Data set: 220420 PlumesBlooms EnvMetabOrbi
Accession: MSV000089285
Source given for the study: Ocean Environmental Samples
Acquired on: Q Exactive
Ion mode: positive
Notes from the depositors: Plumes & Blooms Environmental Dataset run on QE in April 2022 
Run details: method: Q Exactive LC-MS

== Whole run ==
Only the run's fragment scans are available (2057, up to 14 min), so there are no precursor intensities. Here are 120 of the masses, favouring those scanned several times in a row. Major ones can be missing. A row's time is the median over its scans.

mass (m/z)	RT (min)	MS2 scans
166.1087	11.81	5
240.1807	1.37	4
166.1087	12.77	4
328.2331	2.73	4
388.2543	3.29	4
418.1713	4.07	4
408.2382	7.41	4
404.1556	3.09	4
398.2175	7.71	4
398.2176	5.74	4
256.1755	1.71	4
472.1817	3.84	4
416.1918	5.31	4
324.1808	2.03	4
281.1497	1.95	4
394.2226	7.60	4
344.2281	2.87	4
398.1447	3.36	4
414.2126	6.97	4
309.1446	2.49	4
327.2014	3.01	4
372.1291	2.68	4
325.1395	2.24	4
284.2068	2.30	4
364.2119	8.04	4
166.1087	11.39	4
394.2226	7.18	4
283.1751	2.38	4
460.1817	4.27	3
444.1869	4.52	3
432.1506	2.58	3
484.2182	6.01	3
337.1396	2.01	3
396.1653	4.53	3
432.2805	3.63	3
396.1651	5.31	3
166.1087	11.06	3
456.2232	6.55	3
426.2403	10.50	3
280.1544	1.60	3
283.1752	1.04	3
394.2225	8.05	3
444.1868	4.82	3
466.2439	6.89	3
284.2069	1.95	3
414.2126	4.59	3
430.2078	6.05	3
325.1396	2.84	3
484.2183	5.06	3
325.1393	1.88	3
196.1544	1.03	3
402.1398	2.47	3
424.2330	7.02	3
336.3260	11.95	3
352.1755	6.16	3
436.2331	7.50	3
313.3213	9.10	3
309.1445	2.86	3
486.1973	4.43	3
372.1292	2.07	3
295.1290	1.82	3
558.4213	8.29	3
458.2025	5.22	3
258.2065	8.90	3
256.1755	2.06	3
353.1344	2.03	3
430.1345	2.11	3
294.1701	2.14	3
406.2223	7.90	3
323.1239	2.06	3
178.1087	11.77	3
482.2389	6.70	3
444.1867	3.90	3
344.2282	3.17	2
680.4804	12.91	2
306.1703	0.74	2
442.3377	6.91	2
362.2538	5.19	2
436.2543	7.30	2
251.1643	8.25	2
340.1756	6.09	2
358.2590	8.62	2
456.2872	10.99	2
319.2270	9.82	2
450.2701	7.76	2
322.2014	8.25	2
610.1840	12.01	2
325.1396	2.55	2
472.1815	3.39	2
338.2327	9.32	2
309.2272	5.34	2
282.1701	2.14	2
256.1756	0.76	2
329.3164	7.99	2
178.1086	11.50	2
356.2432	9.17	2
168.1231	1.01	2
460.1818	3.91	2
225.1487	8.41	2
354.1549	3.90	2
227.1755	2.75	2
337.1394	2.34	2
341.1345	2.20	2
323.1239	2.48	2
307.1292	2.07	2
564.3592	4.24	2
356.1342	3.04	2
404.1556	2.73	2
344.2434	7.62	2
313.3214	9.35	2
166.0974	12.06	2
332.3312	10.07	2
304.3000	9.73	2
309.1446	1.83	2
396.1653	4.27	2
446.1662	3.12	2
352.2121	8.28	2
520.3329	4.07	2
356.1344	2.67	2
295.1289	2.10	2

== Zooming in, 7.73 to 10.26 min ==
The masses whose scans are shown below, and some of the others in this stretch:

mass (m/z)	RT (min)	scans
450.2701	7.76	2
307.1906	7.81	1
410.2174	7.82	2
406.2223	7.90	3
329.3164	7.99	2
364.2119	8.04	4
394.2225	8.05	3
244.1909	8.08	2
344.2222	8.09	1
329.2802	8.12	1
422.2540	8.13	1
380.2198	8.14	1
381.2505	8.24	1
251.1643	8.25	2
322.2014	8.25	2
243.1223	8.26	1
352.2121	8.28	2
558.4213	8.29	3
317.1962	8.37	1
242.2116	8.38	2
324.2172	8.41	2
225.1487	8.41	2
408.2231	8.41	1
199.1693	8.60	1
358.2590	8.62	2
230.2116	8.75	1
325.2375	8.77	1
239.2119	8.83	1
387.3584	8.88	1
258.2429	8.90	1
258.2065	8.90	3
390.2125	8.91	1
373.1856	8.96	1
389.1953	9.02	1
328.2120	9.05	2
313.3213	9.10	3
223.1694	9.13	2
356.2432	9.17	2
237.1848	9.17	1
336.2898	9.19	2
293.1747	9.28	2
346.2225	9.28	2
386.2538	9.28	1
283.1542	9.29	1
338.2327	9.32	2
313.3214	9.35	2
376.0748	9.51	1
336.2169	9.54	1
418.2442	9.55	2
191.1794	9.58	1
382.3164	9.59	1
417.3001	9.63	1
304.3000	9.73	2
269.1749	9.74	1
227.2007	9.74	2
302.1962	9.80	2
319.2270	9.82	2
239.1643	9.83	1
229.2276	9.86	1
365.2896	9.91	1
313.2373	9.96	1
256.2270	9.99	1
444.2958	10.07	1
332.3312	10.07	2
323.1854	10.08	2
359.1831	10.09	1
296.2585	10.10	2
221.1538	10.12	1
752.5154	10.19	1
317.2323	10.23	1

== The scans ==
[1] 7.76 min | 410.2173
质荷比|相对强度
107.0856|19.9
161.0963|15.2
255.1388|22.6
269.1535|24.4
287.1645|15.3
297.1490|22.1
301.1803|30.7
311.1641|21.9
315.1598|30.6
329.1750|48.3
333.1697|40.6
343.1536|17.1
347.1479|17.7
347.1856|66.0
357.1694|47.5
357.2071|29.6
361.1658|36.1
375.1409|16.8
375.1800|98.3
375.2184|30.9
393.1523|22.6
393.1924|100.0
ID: C21H32NO7+; most likely C21H28O7 as [M+NH4]+. No structure assigned.
Peaks: 393.1924: C21H29O7+ | 375.1800: C21H27O6+ | 361.1658: C20H25O6+ | 357.1694: C21H25O5+ | 347.1856: C20H27O5+ | 343.1536: C20H23O5+ | 333.1697: C19H25O5+ | 329.1750: C20H25O4+ | 315.1598: C19H23O4+ | 311.1641: C20H23O3+ | 301.1803: C19H25O3+ | 297.1490: C19H21O3+ | 287.1645: C18H23O3+ | 269.1535: C18H21O2+ | 161.0963: C11H13O+ | 107.0856: C8H11+

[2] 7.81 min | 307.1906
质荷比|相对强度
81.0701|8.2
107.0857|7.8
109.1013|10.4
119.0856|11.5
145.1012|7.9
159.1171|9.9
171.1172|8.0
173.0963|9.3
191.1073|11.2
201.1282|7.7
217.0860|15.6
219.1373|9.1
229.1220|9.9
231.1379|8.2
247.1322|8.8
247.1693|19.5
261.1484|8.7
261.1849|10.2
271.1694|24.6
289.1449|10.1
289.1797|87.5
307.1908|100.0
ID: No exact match. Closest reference: parthenolide, C=C1C(=O)OC2C1CCC(C)=CCCC1(C)OC21 ([M+H]+ 249.1485), shifted by +58.0419 (+C3H6O). So [M+H]+ of C18H26O4. The formula is firmer than the structure.
Peaks: 307.1908: C18H27O4+ precursor | 289.1797: C18H25O3+ | 271.1694: C18H23O2+ | 261.1849: C17H25O2+ | 261.1484: C16H21O3+ | 247.1693: C16H23O2+ | 247.1322: C15H19O3+ | 231.1379: C15H19O2+ | 229.1220: C15H17O2+ | 219.1373: C14H19O2+ | 201.1282: C14H17O+ | 191.1073: C12H15O2+ | 173.0963: C12H13O+ | 171.1172: C13H15+ | 159.1171: C12H15+ | 145.1012: C11H13+ | 119.0856: C9H11+ | 109.1013: C8H13+ | 107.0857: C8H11+ | 81.0701: C6H9+

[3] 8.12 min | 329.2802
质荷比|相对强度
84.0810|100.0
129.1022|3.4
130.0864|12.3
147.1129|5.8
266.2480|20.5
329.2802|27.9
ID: Putatively Lauroyl Lysine (C18H36N2O3, [M+H]+): CCCCCCCCCCCC(=O)NCCCCC(N)C(=O)O Chain, branch and double-bond positions are not determined. Belongs to Organic acids and derivatives / Carboxylic acids and derivatives.
Peaks: 329.2802: C18H37N2O3+ precursor | 266.2480: C17H32NO+ | 147.1129: C6H15N2O2+ | 130.0864: C6H12NO2+ | 129.1022: C6H13N2O+ | 84.0810: C5H10N+

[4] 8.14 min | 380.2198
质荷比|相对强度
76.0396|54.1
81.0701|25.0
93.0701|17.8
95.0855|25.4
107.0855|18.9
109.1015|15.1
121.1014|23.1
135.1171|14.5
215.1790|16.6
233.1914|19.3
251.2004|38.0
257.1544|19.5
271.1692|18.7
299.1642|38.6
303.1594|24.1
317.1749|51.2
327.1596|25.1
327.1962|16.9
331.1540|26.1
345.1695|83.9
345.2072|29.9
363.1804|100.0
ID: Low-mass fragments fit 135.1171 C10H15+, 121.1014 C9H13+, 109.1015 C8H13+, 107.0855 C8H11+, 95.0855 C7H11+, 93.0701 C7H9+, 81.0701 C6H9+, 76.0396 C2H6NO2+.

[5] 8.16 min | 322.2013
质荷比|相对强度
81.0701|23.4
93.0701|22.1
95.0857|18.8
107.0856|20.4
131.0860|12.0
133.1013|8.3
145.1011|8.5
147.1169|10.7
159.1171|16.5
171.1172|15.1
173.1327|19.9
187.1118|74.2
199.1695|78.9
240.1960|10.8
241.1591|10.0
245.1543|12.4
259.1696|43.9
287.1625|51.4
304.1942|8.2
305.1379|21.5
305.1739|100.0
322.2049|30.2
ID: C18H28NO4+; most likely C18H24O4 as [M+NH4]+. No structure assigned.
Structure candidates for C18H24O4 [M+NH4]+, most likely first: 11% C=C1CCC(C2CC(=O)OC2=O)C(=O)CCC2C1CC2(C)C | 89% something else
Peaks: 322.2049: C18H28NO4+ precursor | 259.1696: C17H23O2+ | 245.1543: C16H21O2+ | 241.1591: C17H21O+ | 240.1960: C14H26NO2+ | 199.1695: C12H23O2+ | 187.1118: C13H15O+ | 173.1327: C13H17+ | 171.1172: C13H15+ | 159.1171: C12H15+ | 147.1169: C11H15+ | 145.1011: C11H13+ | 133.1013: C10H13+ | 131.0860: C10H11+ | 107.0856: C8H11+ | 95.0857: C7H11+ | 93.0701: C7H9+ | 81.0701: C6H9+

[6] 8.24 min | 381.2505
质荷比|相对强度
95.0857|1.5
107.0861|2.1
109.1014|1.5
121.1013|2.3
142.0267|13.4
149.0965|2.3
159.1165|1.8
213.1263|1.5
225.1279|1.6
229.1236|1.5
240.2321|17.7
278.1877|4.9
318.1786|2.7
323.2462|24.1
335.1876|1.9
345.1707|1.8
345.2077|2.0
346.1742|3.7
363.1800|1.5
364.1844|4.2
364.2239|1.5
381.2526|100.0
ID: Precursor loses C2H8NO4P to 240.2321. Low-mass fragments fit 159.1165 C12H15+, 149.0965 C10H13O+, 121.1013 C9H13+, 109.1014 C8H13+, 107.0861 C8H11+, 95.0857 C7H11+.

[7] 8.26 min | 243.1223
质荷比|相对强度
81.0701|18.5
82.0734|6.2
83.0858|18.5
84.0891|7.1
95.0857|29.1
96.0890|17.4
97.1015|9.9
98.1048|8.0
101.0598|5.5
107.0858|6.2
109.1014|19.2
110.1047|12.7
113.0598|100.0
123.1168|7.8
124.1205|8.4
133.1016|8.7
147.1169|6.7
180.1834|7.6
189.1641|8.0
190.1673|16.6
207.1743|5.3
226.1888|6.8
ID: Ion formula probably C12H19O5+.
Structure candidates for C12H18O5 [M+H]+, most likely first: 13% C=C(C)C(=O)OCCOCCOC(=O)C(=C)C | 87% something else
Peaks: 147.1169: C11H15+ | 133.1016: C10H13+ | 123.1168: C9H15+ | 113.0598: C6H9O2+ | 109.1014: C8H13+ | 107.0858: C8H11+ | 101.0598: C5H9O2+ | 97.1015: C7H13+ | 95.0857: C7H11+ | 83.0858: C6H11+ | 81.0701: C6H9+

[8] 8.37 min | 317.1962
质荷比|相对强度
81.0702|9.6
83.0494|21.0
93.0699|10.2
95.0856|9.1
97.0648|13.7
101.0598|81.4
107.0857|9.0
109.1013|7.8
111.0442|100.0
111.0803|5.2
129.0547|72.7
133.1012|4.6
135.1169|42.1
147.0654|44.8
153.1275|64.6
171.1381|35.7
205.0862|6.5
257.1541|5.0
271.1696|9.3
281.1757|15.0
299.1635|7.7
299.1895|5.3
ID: C16H29O6+; most likely C16H28O6 as [M+H]+. No structure assigned.
Peaks: 281.1757: C16H25O4+ | 171.1381: C10H19O2+ | 153.1275: C10H17O+ | 147.0654: C6H11O4+ | 135.1169: C10H15+ | 133.1012: C10H13+ | 129.0547: C6H9O3+ | 111.0803: C7H11O+ | 111.0442: C6H7O2+ | 109.1013: C8H13+ | 107.0857: C8H11+ | 101.0598: C5H9O2+ | 97.0648: C6H9O+ | 95.0856: C7H11+ | 93.0699: C7H9+ | 83.0494: C5H7O+ | 81.0702: C6H9+

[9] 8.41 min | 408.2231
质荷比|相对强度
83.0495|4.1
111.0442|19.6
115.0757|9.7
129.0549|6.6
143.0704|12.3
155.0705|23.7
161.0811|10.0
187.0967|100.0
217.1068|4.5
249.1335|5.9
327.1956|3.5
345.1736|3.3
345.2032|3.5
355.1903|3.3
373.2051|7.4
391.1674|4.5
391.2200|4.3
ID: C18H34NO9+; most likely C18H30O9 as [M+NH4]+. No structure assigned. Likely class: Carboxylic acids and derivatives.
Structure candidates for C18H30O9 [M+NH4]+, most likely first: 16% COC(=O)CCCCC(=O)OCCOCCOC(=O)CCCCC(=O)OC (in silico) | 5% CCCC(C(=O)OC)C(=O)OCCOCCOC(=O)C(CCC)C(=O)OC | 5% COC(=O)C(C(=O)OCCOCCOC(=O)C(C(=O)OC)C(C)C)C(C)C | 74% something else
Peaks: 249.1335: C11H21O6+ | 217.1068: C10H17O5+ | 187.0967: C9H15O4+ | 161.0811: C7H13O4+ | 155.0705: C8H11O3+ | 143.0704: C7H11O3+ | 129.0549: C6H9O3+ | 115.0757: C6H11O2+ | 111.0442: C6H7O2+ | 83.0495: C5H7O+

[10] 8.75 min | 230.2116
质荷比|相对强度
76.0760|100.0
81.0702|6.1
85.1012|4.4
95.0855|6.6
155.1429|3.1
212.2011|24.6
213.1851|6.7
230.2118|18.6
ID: [M+H]+ of C13H27NO2; best candidate, uncertain: N-(2-hydroxypropyl)decanamide, CCCCCCCCCC(=O)NCC(C)O. Likely class: Fatty Acyls.
Structure candidates for C13H27NO2 [M+H]+, most likely first: 52% N-(2-hydroxypropyl)decanamide, CCCCCCCCCC(=O)NCC(C)O | 48% something else
Peaks: 230.2118: C13H28NO2+ precursor | 213.1851: C13H25O2+ | 212.2011: C13H26NO+ | 95.0855: C7H11+ | 85.1012: C6H13+ | 81.0702: C6H9+ | 76.0760: C3H10NO+

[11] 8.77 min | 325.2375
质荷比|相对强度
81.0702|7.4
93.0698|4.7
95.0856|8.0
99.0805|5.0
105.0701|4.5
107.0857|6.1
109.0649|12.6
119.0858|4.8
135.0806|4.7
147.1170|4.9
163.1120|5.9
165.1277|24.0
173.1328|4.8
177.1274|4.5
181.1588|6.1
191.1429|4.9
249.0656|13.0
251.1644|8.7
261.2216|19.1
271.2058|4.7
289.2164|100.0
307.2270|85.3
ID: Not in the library, but it fragments like FA 18:2;O offset by +27.9949 = +CO. Likely C19H32O4, observed as [M+H]+. The link is tentative.
Peaks: 307.2270: C19H31O3+ | 289.2164: C19H29O2+ | 271.2058: C19H27O+ | 261.2216: C18H29O+ | 251.1644: C15H23O3+ | 191.1429: C13H19O+ | 181.1588: C12H21O+ | 177.1274: C12H17O+ | 173.1328: C13H17+ | 165.1277: C11H17O+ | 163.1120: C11H15O+ | 147.1170: C11H15+ | 135.0806: C9H11O+ | 119.0858: C9H11+ | 109.0649: C7H9O+ | 107.0857: C8H11+ | 105.0701: C8H9+ | 99.0805: C6H11O+ | 95.0856: C7H11+ | 93.0698: C7H9+ | 81.0702: C6H9+

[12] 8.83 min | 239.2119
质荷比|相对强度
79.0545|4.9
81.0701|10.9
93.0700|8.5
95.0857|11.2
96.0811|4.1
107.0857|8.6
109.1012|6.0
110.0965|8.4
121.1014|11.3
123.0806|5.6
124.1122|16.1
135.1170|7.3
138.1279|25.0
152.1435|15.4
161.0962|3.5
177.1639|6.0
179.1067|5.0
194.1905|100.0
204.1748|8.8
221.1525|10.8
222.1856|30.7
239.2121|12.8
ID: Composition C14H27N2O+; not identified further.
Peaks: 239.2121: C14H27N2O+ precursor | 222.1856: C14H24NO+ | 204.1748: C14H22N+ | 194.1905: C13H24N+ | 177.1639: C13H21+ | 152.1435: C10H18N+ | 138.1279: C9H16N+ | 135.1170: C10H15+ | 124.1122: C8H14N+ | 123.0806: C8H11O+ | 121.1014: C9H13+ | 110.0965: C7H12N+ | 109.1012: C8H13+ | 107.0857: C8H11+ | 96.0811: C6H10N+ | 95.0857: C7H11+ | 93.0700: C7H9+ | 81.0701: C6H9+ | 79.0545: C6H7+

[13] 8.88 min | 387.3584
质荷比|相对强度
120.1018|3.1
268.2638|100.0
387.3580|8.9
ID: Likely CCCCCCCCCCCCCC(=O)NCCC[N+](C)(C)CC(O)CO or a close isomer (C22H47N2O3, [M]+). Likely class: Fatty Acyls.
Peaks: 387.3580: C22H47N2O3+ precursor | 268.2638: C17H34NO+

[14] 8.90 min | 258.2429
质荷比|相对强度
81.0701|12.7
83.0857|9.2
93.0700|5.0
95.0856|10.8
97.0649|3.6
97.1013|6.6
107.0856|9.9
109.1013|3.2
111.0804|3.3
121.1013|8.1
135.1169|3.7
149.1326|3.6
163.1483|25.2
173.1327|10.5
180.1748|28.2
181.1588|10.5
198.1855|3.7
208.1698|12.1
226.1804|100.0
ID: Composition C15H32NO2+; not identified further. Some main peaks are unassigned, so the spectrum may be mixed.

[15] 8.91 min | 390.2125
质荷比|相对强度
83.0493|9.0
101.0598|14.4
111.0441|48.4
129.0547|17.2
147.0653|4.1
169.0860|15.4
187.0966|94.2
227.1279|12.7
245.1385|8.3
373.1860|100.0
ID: Composition C18H32NO8+; not identified further. Likely class: Carboxylic acids and derivatives.
Peaks: 373.1860: C18H29O8+ | 245.1385: C12H21O5+ | 227.1279: C12H19O4+ | 187.0966: C9H15O4+ | 169.0860: C9H13O3+ | 147.0653: C6H11O4+ | 129.0547: C6H9O3+ | 111.0441: C6H7O2+ | 101.0598: C5H9O2+ | 83.0493: C5H7O+

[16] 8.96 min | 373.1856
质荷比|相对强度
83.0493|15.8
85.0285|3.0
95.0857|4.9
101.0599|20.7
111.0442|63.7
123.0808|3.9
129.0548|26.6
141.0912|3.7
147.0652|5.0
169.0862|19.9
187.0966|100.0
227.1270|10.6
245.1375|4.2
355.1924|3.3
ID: Composition C18H29O8+; not identified further.
Peaks: 227.1270: C12H19O4+ | 187.0966: C9H15O4+ | 169.0862: C9H13O3+ | 147.0652: C6H11O4+ | 129.0548: C6H9O3+ | 111.0442: C6H7O2+ | 101.0599: C5H9O2+ | 95.0857: C7H11+ | 83.0493: C5H7O+

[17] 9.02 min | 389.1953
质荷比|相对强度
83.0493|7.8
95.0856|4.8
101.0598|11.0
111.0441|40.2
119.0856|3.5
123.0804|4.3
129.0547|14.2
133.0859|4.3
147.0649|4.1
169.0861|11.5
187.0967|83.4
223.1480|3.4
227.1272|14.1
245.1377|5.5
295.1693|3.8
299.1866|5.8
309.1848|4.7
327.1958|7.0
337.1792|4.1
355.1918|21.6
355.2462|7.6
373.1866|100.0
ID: Low-mass fragments fit 129.0547 C6H9O3+, 111.0441 C6H7O2+, 101.0598 C5H9O2+, 83.0493 C5H7O+.

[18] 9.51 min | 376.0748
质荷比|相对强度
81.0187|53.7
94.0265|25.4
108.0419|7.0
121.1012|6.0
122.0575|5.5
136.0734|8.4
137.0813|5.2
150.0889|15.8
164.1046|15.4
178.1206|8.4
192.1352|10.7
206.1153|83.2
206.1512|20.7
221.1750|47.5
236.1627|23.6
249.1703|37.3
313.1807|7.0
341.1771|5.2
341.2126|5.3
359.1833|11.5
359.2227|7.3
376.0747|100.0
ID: Low-mass fragments fit 137.0813 C5H13O4+, 121.1012 C9H13+.

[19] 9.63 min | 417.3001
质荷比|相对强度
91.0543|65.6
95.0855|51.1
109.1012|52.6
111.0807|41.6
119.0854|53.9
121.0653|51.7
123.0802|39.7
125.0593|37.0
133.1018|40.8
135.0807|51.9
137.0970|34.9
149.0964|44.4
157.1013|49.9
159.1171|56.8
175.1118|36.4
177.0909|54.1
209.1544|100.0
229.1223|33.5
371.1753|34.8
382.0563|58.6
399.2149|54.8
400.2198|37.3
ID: Ion formula probably C26H41O4+.
Peaks: 229.1223: C15H17O2+ | 209.1544: C13H21O2+ | 177.0909: C11H13O2+ | 175.1118: C12H15O+ | 159.1171: C12H15+ | 157.1013: C12H13+ | 149.0964: C10H13O+ | 137.0970: C9H13O+ | 135.0807: C9H11O+ | 133.1018: C10H13+ | 125.0593: C7H9O2+ | 123.0802: C8H11O+ | 121.0653: C8H9O+ | 119.0854: C9H11+ | 111.0807: C7H11O+ | 109.1012: C8H13+ | 95.0855: C7H11+ | 91.0543: C7H7+

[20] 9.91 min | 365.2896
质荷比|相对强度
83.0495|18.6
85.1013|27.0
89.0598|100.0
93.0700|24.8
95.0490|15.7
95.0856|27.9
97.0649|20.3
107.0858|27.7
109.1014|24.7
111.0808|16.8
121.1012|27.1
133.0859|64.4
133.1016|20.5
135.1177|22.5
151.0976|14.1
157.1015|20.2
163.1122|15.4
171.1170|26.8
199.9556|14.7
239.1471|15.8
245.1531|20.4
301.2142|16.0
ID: C19H41O6+; most likely C19H40O6 as [M+H]+. No structure assigned.
Peaks: 171.1170: C13H15+ | 163.1122: C11H15O+ | 157.1015: C12H13+ | 151.0976: C6H15O4+ | 135.1177: C10H15+ | 133.1016: C10H13+ | 133.0859: C6H13O3+ | 121.1012: C9H13+ | 111.0808: C7H11O+ | 109.1014: C8H13+ | 107.0858: C8H11+ | 97.0649: C6H9O+ | 95.0856: C7H11+ | 95.0490: C6H7O+ | 93.0700: C7H9+ | 89.0598: C4H9O2+ | 85.1013: C6H13+ | 83.0495: C5H7O+

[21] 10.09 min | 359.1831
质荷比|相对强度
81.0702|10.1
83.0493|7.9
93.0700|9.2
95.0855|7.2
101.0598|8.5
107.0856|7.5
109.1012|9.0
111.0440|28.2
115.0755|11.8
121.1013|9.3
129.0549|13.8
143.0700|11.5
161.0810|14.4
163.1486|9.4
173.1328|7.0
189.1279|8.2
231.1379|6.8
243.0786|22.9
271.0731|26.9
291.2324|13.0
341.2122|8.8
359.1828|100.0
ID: Ion formula probably C19H28NaO5+.
Peaks: 359.1828: C19H28NaO5+ precursor | 231.1379: C15H19O2+ | 189.1279: C13H17O+ | 173.1328: C13H17+ | 163.1486: C12H19+ | 161.0810: C7H13O4+ | 143.0700: C7H11O3+ | 129.0549: C6H9O3+ | 121.1013: C9H13+ | 115.0755: C6H11O2+ | 111.0440: C6H7O2+ | 109.1012: C8H13+ | 107.0856: C8H11+ | 101.0598: C5H9O2+ | 95.0855: C7H11+ | 93.0700: C7H9+ | 83.0493: C5H7O+ | 81.0702: C6H9+

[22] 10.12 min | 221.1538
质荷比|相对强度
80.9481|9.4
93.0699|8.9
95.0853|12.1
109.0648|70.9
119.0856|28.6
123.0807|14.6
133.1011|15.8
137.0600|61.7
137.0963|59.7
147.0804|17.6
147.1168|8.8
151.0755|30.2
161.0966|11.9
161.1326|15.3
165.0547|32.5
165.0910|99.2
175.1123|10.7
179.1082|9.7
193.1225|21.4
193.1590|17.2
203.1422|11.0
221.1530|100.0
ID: [M+H]+ of C14H20O2; best candidate, uncertain: 2,6-Di-tert-butyl-1,4-benzoquinone, CC(C)(C)C1=CC(=O)C=C(C(C)(C)C)C1=O.
Structure candidates for C14H20O2 [M+H]+, most likely first: 58% 2,6-Di-tert-butyl-1,4-benzoquinone, CC(C)(C)C1=CC(=O)C=C(C(C)(C)C)C1=O | 7% CC(C)(C)C1=CC(=O)C(C(C)(C)C)=CC1=O | 6% 2,2,5,7,8-Pentamethyl-6-chromanol, Cc1c(C)c2c(c(C)c1O)CCC(C)(C)O2 | 4% 2,6-di(butan-2-yl)cyclohexa-2,5-diene-1,4-dione, CCC(C)C1=CC(=O)C=C(C(C)CC)C1=O | 25% something else
Peaks: 221.1530: C14H21O2+ precursor | 193.1590: C13H21O+ | 193.1225: C12H17O2+ | 175.1123: C12H15O+ | 165.0910: C10H13O2+ | 161.1326: C12H17+ | 161.0966: C11H13O+ | 151.0755: C9H11O2+ | 147.1168: C11H15+ | 147.0804: C10H11O+ | 137.0963: C9H13O+ | 137.0600: C8H9O2+ | 133.1011: C10H13+ | 123.0807: C8H11O+ | 119.0856: C9H11+ | 109.0648: C7H9O+ | 95.0853: C7H11+ | 93.0699: C7H9+

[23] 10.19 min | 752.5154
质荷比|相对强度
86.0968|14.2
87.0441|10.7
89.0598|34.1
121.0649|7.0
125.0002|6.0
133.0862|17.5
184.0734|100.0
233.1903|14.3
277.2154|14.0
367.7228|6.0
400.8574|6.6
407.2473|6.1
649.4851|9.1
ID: Low-mass fragments fit 133.0862 C6H13O3+, 121.0649 C8H9O+, 89.0598 C4H9O2+, 87.0441 C4H7O2+, 86.0968 C5H12N+.

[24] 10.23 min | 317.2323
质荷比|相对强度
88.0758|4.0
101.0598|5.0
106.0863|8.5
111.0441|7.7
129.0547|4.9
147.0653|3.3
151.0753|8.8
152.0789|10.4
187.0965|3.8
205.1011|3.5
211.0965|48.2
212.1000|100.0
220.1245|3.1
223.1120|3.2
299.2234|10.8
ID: C17H33O5+; most likely C17H32O5 as [M+H]+. No structure assigned. Some main peaks are unassigned, so the spectrum may be mixed.

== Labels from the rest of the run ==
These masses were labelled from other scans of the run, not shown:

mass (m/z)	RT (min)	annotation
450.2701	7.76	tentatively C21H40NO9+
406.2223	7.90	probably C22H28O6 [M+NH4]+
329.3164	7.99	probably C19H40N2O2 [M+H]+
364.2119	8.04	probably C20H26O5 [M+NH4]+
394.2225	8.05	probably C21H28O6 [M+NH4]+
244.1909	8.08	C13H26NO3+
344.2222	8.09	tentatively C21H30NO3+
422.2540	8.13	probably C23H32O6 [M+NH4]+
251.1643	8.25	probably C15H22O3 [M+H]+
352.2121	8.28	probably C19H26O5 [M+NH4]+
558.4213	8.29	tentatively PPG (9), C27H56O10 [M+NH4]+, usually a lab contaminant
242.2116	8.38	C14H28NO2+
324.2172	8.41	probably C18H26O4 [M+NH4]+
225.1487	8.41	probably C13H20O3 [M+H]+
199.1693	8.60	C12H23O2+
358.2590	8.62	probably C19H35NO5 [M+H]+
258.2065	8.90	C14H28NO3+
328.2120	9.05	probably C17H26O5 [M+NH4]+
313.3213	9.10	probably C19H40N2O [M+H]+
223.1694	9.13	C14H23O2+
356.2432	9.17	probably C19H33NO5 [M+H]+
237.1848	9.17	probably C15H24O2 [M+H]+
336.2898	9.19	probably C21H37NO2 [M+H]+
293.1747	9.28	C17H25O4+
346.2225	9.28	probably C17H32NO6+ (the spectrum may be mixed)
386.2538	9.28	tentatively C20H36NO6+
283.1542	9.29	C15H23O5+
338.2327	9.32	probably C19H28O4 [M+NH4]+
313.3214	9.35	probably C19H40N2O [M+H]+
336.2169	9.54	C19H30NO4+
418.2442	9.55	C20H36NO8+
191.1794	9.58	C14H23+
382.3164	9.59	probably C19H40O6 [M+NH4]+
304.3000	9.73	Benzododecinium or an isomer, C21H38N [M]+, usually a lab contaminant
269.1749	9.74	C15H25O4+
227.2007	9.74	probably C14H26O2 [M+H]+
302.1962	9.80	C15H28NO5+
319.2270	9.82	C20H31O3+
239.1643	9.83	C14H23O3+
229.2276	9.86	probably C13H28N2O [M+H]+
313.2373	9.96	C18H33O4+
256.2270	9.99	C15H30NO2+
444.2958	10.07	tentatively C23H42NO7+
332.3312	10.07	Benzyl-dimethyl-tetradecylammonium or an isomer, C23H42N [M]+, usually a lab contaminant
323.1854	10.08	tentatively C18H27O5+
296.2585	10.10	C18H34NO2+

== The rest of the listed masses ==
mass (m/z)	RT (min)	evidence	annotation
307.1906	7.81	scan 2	probably C18H26O4 [M+H]+
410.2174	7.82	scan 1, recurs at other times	probably C21H28O7 [M+NH4]+ (perhaps background, or a peak's tail)
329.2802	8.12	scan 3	putatively Lauroyl Lysine or an isomer, C18H36N2O3 [M+H]+
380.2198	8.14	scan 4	unlabelled
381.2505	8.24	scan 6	unlabelled
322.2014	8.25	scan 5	probably C18H24O4 [M+NH4]+
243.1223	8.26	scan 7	tentatively C12H19O5+
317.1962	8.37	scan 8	probably C16H28O6 [M+H]+
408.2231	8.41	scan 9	probably C18H30O9 [M+NH4]+
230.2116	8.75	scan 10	tentatively N-(2-hydroxypropyl)decanamide, C13H27NO2 [M+H]+
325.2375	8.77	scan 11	probably C19H32O4 [M+H]+
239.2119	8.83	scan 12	C14H27N2O+
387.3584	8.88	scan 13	likely CCCCCCCCCCCCCC(=O)NCCC[N+](C)(C)CC(O)CO or an isomer, C22H47N2O3 [M]+, usually a lab contaminant
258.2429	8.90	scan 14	probably C15H32NO2+ (the spectrum may be mixed)
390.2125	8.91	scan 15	C18H32NO8+
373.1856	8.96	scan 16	C18H29O8+
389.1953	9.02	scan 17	unlabelled
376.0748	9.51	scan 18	unlabelled
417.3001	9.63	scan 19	tentatively C26H41O4+
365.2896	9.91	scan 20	probably C19H40O6 [M+H]+
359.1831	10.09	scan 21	tentatively C19H28NaO5+
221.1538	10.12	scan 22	tentatively 2,6-Di-tert-butyl-1,4-benzoquinone, C14H20O2 [M+H]+, usually a lab contaminant
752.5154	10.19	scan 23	unlabelled
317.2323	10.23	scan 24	probably C17H32O5 [M+H]+ (the spectrum may be mixed)